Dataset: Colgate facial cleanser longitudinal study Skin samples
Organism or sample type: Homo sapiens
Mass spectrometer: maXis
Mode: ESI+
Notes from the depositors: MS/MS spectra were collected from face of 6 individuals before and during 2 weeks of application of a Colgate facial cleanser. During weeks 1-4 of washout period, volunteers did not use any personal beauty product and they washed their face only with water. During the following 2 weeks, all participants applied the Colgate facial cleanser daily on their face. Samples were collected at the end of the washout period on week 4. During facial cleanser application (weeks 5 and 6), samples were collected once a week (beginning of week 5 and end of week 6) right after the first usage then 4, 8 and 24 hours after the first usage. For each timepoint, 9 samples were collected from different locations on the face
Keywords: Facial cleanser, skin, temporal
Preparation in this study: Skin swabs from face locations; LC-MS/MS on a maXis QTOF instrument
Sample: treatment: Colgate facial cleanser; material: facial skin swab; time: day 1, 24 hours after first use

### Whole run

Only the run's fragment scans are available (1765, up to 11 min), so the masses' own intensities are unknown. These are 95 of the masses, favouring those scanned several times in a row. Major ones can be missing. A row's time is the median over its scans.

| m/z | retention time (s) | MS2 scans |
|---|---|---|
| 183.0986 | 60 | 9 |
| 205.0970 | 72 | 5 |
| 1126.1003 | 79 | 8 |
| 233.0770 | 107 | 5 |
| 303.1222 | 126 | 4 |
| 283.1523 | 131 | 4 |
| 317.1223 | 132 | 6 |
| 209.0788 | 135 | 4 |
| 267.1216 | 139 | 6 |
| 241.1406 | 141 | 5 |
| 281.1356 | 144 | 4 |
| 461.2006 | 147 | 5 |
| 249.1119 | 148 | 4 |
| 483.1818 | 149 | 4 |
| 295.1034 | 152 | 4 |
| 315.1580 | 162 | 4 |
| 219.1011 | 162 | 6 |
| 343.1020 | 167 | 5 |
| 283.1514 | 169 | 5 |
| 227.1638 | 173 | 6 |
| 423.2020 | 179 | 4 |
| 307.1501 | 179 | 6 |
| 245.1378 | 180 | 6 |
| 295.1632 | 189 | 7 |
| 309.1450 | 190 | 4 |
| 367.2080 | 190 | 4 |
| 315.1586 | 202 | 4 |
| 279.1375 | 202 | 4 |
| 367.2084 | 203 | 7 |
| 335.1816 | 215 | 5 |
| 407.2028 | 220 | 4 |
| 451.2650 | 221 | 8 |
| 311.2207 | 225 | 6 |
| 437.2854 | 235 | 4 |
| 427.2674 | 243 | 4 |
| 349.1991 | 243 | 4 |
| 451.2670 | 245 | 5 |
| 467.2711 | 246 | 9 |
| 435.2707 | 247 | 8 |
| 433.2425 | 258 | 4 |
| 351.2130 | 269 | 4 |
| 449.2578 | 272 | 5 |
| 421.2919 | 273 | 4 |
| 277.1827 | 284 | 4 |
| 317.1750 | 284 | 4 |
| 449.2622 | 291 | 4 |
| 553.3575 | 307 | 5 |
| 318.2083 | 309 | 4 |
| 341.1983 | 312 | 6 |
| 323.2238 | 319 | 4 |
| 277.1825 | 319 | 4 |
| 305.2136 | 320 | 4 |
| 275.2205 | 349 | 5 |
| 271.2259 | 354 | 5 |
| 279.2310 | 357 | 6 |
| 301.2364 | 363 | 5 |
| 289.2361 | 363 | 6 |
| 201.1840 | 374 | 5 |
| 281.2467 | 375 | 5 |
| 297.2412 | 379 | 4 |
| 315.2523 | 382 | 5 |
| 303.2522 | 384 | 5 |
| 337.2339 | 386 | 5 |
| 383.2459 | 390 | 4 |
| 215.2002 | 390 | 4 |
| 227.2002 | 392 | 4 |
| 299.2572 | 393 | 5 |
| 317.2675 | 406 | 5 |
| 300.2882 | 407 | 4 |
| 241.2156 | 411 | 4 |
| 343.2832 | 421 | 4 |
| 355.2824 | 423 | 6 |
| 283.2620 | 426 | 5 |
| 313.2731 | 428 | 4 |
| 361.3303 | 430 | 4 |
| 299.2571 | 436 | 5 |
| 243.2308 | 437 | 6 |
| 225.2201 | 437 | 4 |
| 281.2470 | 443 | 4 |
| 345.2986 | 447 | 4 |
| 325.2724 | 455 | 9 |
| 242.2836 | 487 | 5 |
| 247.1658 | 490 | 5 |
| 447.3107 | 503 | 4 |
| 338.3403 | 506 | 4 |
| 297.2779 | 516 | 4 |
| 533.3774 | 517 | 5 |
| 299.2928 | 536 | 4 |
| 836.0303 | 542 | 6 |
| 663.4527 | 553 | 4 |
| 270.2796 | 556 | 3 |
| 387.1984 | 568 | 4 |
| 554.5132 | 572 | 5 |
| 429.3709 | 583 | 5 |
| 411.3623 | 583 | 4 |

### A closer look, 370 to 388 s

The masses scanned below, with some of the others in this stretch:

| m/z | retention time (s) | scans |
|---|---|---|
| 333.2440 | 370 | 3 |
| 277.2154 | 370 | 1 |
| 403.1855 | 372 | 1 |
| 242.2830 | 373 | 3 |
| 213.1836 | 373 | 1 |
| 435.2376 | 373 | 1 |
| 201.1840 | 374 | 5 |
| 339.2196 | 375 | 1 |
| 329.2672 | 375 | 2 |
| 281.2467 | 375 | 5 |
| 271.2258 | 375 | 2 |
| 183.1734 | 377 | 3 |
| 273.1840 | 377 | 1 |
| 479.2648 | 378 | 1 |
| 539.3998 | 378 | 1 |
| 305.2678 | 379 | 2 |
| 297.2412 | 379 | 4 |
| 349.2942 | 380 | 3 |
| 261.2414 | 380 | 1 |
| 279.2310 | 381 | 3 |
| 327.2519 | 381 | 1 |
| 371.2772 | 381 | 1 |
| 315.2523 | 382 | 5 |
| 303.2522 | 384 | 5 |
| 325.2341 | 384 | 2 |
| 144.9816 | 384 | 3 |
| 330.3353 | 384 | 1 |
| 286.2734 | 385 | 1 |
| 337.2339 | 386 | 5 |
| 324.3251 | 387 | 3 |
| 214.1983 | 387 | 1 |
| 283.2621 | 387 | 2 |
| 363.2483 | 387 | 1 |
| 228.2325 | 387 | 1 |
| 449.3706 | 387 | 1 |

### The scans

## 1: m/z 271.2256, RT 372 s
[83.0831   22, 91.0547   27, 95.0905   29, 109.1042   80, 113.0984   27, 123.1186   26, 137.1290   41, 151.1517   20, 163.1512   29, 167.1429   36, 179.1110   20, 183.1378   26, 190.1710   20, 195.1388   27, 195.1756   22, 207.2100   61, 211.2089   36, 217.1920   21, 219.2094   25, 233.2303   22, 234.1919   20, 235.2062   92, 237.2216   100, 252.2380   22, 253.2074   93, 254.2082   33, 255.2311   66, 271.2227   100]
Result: Neutral losses: 2 H2O to 235.2062, CH2O2 + H2O to 207.2100.

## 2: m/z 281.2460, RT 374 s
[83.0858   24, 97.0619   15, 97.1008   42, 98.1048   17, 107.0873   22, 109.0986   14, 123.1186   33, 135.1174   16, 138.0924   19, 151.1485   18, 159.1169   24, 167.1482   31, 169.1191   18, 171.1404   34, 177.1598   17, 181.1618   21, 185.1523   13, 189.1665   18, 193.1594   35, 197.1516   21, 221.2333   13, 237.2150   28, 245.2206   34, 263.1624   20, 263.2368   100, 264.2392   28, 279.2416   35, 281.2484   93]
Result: The ion is C18H33O2+. Much of the strong signal is not assigned to this ion.

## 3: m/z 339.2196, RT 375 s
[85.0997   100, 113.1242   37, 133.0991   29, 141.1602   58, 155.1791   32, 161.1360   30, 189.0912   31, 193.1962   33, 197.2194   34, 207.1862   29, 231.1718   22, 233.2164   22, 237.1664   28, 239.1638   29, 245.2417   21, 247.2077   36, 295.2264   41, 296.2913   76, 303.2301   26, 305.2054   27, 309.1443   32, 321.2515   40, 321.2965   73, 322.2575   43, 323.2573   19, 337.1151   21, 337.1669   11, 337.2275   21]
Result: Ion formula probably C16H35O5S+. A better scan would help confirm this. Much of the strong signal is not assigned to this ion.

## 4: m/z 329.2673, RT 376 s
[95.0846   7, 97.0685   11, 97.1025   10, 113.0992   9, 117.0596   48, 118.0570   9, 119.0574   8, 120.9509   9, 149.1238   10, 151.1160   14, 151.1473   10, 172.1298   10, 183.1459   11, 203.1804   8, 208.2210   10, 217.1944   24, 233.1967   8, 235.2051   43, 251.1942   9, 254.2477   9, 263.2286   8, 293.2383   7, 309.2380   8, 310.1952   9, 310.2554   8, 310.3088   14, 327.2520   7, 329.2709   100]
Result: Ion formula probably C19H37O4+. A better scan would help confirm this.

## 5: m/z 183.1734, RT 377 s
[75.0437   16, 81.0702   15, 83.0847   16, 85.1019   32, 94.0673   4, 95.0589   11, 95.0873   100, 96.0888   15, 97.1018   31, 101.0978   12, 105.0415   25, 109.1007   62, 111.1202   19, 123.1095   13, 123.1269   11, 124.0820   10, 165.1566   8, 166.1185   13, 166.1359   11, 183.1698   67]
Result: Fragments with one fitting formula: 109.1007 C8H13+, 97.1018 C7H13+, 85.1019 C6H13+, 83.0847 C6H11+, 81.0702 C6H9+.

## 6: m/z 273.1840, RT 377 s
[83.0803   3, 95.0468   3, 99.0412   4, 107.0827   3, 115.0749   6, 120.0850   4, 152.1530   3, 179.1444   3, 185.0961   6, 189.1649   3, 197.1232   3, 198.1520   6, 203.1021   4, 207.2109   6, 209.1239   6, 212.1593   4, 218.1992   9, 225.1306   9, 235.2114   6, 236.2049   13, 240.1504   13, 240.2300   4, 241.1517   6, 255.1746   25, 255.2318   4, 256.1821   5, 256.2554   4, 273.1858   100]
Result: [M+H]+ of C18H24O2; a weak lead is Galaxolidone, CC1COC(=O)c2cc3c(cc21)C(C)(C)C(C)C3(C)C or something close to it.

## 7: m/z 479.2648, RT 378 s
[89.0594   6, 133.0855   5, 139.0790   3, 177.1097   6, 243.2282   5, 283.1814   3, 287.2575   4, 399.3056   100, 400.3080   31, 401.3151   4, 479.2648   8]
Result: Likely CCCCCCCCCCCCCOCCOCCOCCOCCOS(=O)(=O)O or a close isomer (C21H44O8S, [M+Na]+).
Annotated peaks:
479.2648 C21H44NaO8S+ (precursor)
399.3056 C21H44NaO5+ (SO3 lost)
133.0855 C6H13O3+
89.0594 C4H9O2+

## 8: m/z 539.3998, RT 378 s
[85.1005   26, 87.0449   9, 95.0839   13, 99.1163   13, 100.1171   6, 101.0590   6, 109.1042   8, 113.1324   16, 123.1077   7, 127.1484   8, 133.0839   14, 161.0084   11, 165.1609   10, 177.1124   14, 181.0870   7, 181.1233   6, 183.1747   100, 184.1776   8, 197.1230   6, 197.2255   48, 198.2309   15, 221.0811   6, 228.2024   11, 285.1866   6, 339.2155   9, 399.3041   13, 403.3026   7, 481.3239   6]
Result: Fragments with one fitting formula: 127.1484 C9H19+, 113.1324 C8H17+, 99.1163 C7H15+, 87.0449 C4H7O2+, 85.1005 C6H13+.

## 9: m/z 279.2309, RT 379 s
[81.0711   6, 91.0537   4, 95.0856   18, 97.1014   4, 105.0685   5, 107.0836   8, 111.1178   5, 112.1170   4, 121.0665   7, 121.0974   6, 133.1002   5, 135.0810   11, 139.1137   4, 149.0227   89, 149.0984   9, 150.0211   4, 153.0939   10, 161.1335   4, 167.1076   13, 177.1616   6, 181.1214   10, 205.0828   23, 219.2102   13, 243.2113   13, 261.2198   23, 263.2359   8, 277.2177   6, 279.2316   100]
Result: The ion is C18H31O2+.

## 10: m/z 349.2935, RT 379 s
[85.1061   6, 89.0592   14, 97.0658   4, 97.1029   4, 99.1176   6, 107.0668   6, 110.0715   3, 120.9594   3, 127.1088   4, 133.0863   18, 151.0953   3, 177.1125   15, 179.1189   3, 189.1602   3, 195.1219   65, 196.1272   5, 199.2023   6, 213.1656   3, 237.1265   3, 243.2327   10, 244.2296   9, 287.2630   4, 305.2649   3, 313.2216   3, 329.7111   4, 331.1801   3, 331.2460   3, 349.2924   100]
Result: [M+H]+ of C19H40O5; a weak lead is 2-[2-[2-(2-undecoxyethoxy)ethoxy]ethoxy]ethanol, CCCCCCCCCCCOCCOCCOCCOCCO or something close to it. Class: Organooxygen compounds.
Chance of each structure for C19H40O5 [M+H]+:
2-[2-[2-(2-undecoxyethoxy)ethoxy]ethoxy]ethanol, CCCCCCCCCCCOCCOCCOCCOCCO (0.31)
2-[2-[2-[2-(4-methyldecoxy)ethoxy]ethoxy]ethoxy]ethanol, CCCCCCC(C)CCCOCCOCCOCCOCCO (0.04)
2-[2-[2-[2-(3-methyldecoxy)ethoxy]ethoxy]ethoxy]ethanol, CCCCCCCC(C)CCOCCOCCOCCOCCO (0.04)
none of these (0.61)
Annotated peaks:
349.2924 C19H41O5+ (precursor)
243.2327 C15H31O2+
195.1219 C8H19O5+
151.0953 C6H15O4+
99.1176 C7H15+
97.0658 C6H9O+

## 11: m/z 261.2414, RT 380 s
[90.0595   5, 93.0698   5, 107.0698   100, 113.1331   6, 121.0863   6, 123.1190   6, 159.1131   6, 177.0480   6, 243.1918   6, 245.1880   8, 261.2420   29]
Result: Ion C15H33O3+, likely [M+H]+ of C15H32O3; structure open. Class: Organooxygen compounds. A better scan would help confirm this.
Chance of each structure for C15H32O3 [M+H]+:
2-(2-undecoxyethoxy)ethanol, CCCCCCCCCCCOCCOCCO (0.42)
none of these (0.58)
Annotated peaks:
261.2420 C15H33O3+ (precursor)
121.0863 C5H13O3+
113.1331 C8H17+
107.0698 C4H11O3+
93.0698 C7H9+

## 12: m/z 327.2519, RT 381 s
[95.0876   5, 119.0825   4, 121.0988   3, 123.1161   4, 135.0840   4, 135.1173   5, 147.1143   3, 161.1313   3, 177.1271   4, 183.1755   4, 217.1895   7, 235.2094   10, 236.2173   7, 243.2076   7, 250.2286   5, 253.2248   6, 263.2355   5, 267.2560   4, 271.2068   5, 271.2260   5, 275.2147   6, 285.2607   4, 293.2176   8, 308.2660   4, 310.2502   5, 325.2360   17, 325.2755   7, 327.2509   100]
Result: The ion is C19H35O4+. A better scan would help confirm this.

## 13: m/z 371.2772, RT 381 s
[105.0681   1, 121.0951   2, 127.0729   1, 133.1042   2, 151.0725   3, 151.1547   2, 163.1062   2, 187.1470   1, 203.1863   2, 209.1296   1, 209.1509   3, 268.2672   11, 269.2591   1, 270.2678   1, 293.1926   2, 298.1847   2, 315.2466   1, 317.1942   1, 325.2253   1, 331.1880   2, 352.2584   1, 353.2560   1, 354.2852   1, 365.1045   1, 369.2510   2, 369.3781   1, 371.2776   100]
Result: Comes out with scan 10, and together they fit one molecule, C19H40O5, as [M+H]+ there and [M+Na]+ here. That would make the ion C19H40NaO5+.

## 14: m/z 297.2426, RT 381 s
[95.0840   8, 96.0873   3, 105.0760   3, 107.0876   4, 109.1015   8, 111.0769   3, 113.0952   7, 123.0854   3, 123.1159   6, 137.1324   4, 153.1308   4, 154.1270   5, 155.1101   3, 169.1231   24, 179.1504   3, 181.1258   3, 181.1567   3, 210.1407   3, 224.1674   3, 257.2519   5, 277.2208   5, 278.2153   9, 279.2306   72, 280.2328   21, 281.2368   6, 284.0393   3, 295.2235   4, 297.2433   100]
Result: The ion is C18H33O3+. A better scan would help confirm this.
Annotated peaks:
297.2433 C18H33O3+ (precursor)
279.2306 C18H31O2+ (H2O lost)
169.1231 C10H17O2+
137.1324 C10H17+
123.1159 C9H15+
113.0952 C7H13O+
109.1015 C8H13+

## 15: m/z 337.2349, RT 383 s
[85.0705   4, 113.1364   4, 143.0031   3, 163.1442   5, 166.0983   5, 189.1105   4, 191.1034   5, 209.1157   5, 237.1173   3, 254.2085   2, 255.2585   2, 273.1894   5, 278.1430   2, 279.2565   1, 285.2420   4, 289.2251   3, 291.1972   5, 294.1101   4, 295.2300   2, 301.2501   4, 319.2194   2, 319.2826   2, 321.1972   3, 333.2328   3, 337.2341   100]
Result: The ion is C20H33O4+. A better scan would help confirm this.

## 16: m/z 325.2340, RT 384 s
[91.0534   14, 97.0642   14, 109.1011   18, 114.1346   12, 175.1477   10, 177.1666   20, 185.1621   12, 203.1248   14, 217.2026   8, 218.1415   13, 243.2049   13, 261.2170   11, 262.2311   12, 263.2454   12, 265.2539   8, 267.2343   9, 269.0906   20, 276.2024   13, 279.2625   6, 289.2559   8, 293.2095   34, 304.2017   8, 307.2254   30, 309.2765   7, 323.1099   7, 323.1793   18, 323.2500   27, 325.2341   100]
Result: Ion formula probably C19H33O4+. A better scan would help confirm this.

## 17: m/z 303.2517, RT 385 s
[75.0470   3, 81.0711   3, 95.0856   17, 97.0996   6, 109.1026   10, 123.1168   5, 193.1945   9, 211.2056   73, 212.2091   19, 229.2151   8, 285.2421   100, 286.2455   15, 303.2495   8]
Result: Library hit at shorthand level: MG 14:0 | C17H34O4 | [M+H]+. Class: monoacylglycerol.
Annotated peaks:
303.2495 C17H35O4+ (precursor)
285.2421 C17H33O3+ (H2O lost)
229.2151 C14H29O2+ (C3H6O2 lost)
211.2056 C14H27O+ (C3H8O3 lost)
193.1945 C14H25+
123.1168 C9H15+
95.0856 C7H11+
81.0711 C6H9+

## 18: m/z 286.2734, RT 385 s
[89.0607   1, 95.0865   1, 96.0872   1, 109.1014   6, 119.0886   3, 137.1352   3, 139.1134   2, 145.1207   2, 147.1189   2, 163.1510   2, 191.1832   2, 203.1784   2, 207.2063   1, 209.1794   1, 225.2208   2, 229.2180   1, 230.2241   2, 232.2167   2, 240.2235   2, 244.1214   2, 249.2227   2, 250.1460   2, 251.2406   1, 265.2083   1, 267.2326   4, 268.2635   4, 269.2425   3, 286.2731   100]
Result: Ion C17H36NO2+, likely [M+H]+ of C17H35NO2; structure open.

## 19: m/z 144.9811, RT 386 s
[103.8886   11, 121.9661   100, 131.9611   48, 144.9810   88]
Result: Ion formula probably C2H7ClO3P+. Much of the strong signal is not assigned to this ion.

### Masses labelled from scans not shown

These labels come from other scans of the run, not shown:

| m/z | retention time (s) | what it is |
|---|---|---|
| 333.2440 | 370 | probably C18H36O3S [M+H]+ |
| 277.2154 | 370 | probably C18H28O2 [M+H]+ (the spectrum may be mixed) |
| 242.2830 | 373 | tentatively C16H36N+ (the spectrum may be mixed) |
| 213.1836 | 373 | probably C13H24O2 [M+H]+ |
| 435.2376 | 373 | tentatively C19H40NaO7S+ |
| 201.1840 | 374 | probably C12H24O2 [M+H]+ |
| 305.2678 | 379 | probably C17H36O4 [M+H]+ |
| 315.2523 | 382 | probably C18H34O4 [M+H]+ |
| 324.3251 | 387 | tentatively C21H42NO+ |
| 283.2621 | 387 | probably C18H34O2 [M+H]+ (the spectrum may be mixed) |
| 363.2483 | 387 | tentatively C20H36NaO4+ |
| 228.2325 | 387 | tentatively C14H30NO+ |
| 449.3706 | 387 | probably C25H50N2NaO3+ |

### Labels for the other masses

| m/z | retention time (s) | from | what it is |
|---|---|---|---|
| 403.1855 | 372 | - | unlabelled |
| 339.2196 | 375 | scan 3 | tentatively C16H35O5S+ (the spectrum may be mixed) |
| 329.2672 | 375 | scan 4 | tentatively C19H37O4+ |
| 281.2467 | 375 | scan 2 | probably C18H33O2+ (the spectrum may be mixed) |
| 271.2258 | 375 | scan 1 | unlabelled |
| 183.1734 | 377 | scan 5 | unlabelled |
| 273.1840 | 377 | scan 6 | tentatively Galaxolidone or an isomer, C18H24O2 [M+H]+, usually a lab contaminant |
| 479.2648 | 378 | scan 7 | likely CCCCCCCCCCCCCOCCOCCOCCOCCOS(=O)(=O)O or an isomer, C21H44O8S [M+Na]+, usually a lab contaminant |
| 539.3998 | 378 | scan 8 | unlabelled |
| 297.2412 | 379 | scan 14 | probably C18H33O3+ |
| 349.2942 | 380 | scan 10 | tentatively 2-[2-[2-(2-undecoxyethoxy)ethoxy]ethoxy]ethanol or an isomer, C19H40O5 [M+H]+, usually a lab contaminant |
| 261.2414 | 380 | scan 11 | probably C15H32O3 [M+H]+ |
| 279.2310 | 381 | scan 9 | probably C18H31O2+ |
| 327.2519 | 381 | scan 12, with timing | probably C19H35O4+, though it may just be [M+Na]+ of the molecule that gives 305.2678 (C17H36O4) |
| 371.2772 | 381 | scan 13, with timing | probably [M+Na]+ of the molecule that gives 349.2942 (C19H40O5), usually a lab contaminant |
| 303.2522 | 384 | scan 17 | putatively MG 14:0, C17H34O4 [M+H]+ |
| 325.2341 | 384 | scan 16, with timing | tentatively C19H33O4+, though it may just be [M+Na]+ of the molecule that gives 303.2522 (putatively MG 14:0) |
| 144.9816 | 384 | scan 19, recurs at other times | tentatively C2H7ClO3P+ (the spectrum may be mixed) (perhaps background, or a peak's tail) |
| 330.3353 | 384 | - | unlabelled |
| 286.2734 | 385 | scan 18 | probably C17H35NO2 [M+H]+ |
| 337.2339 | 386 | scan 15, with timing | probably C20H33O4+, though it may just be [M+Na]+ of the molecule that gives 315.2523 (C18H34O4) |
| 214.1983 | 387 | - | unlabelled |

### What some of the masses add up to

- At 380 s, 2 masses probably come from one molecule, tentatively 2-[2-[2-(2-undecoxyethoxy)ethoxy]ethoxy]ethanol or an isomer (C19H40O5), usually a lab contaminant: 349.2942 [M+H]+ and 371.2772 [M+Na]+.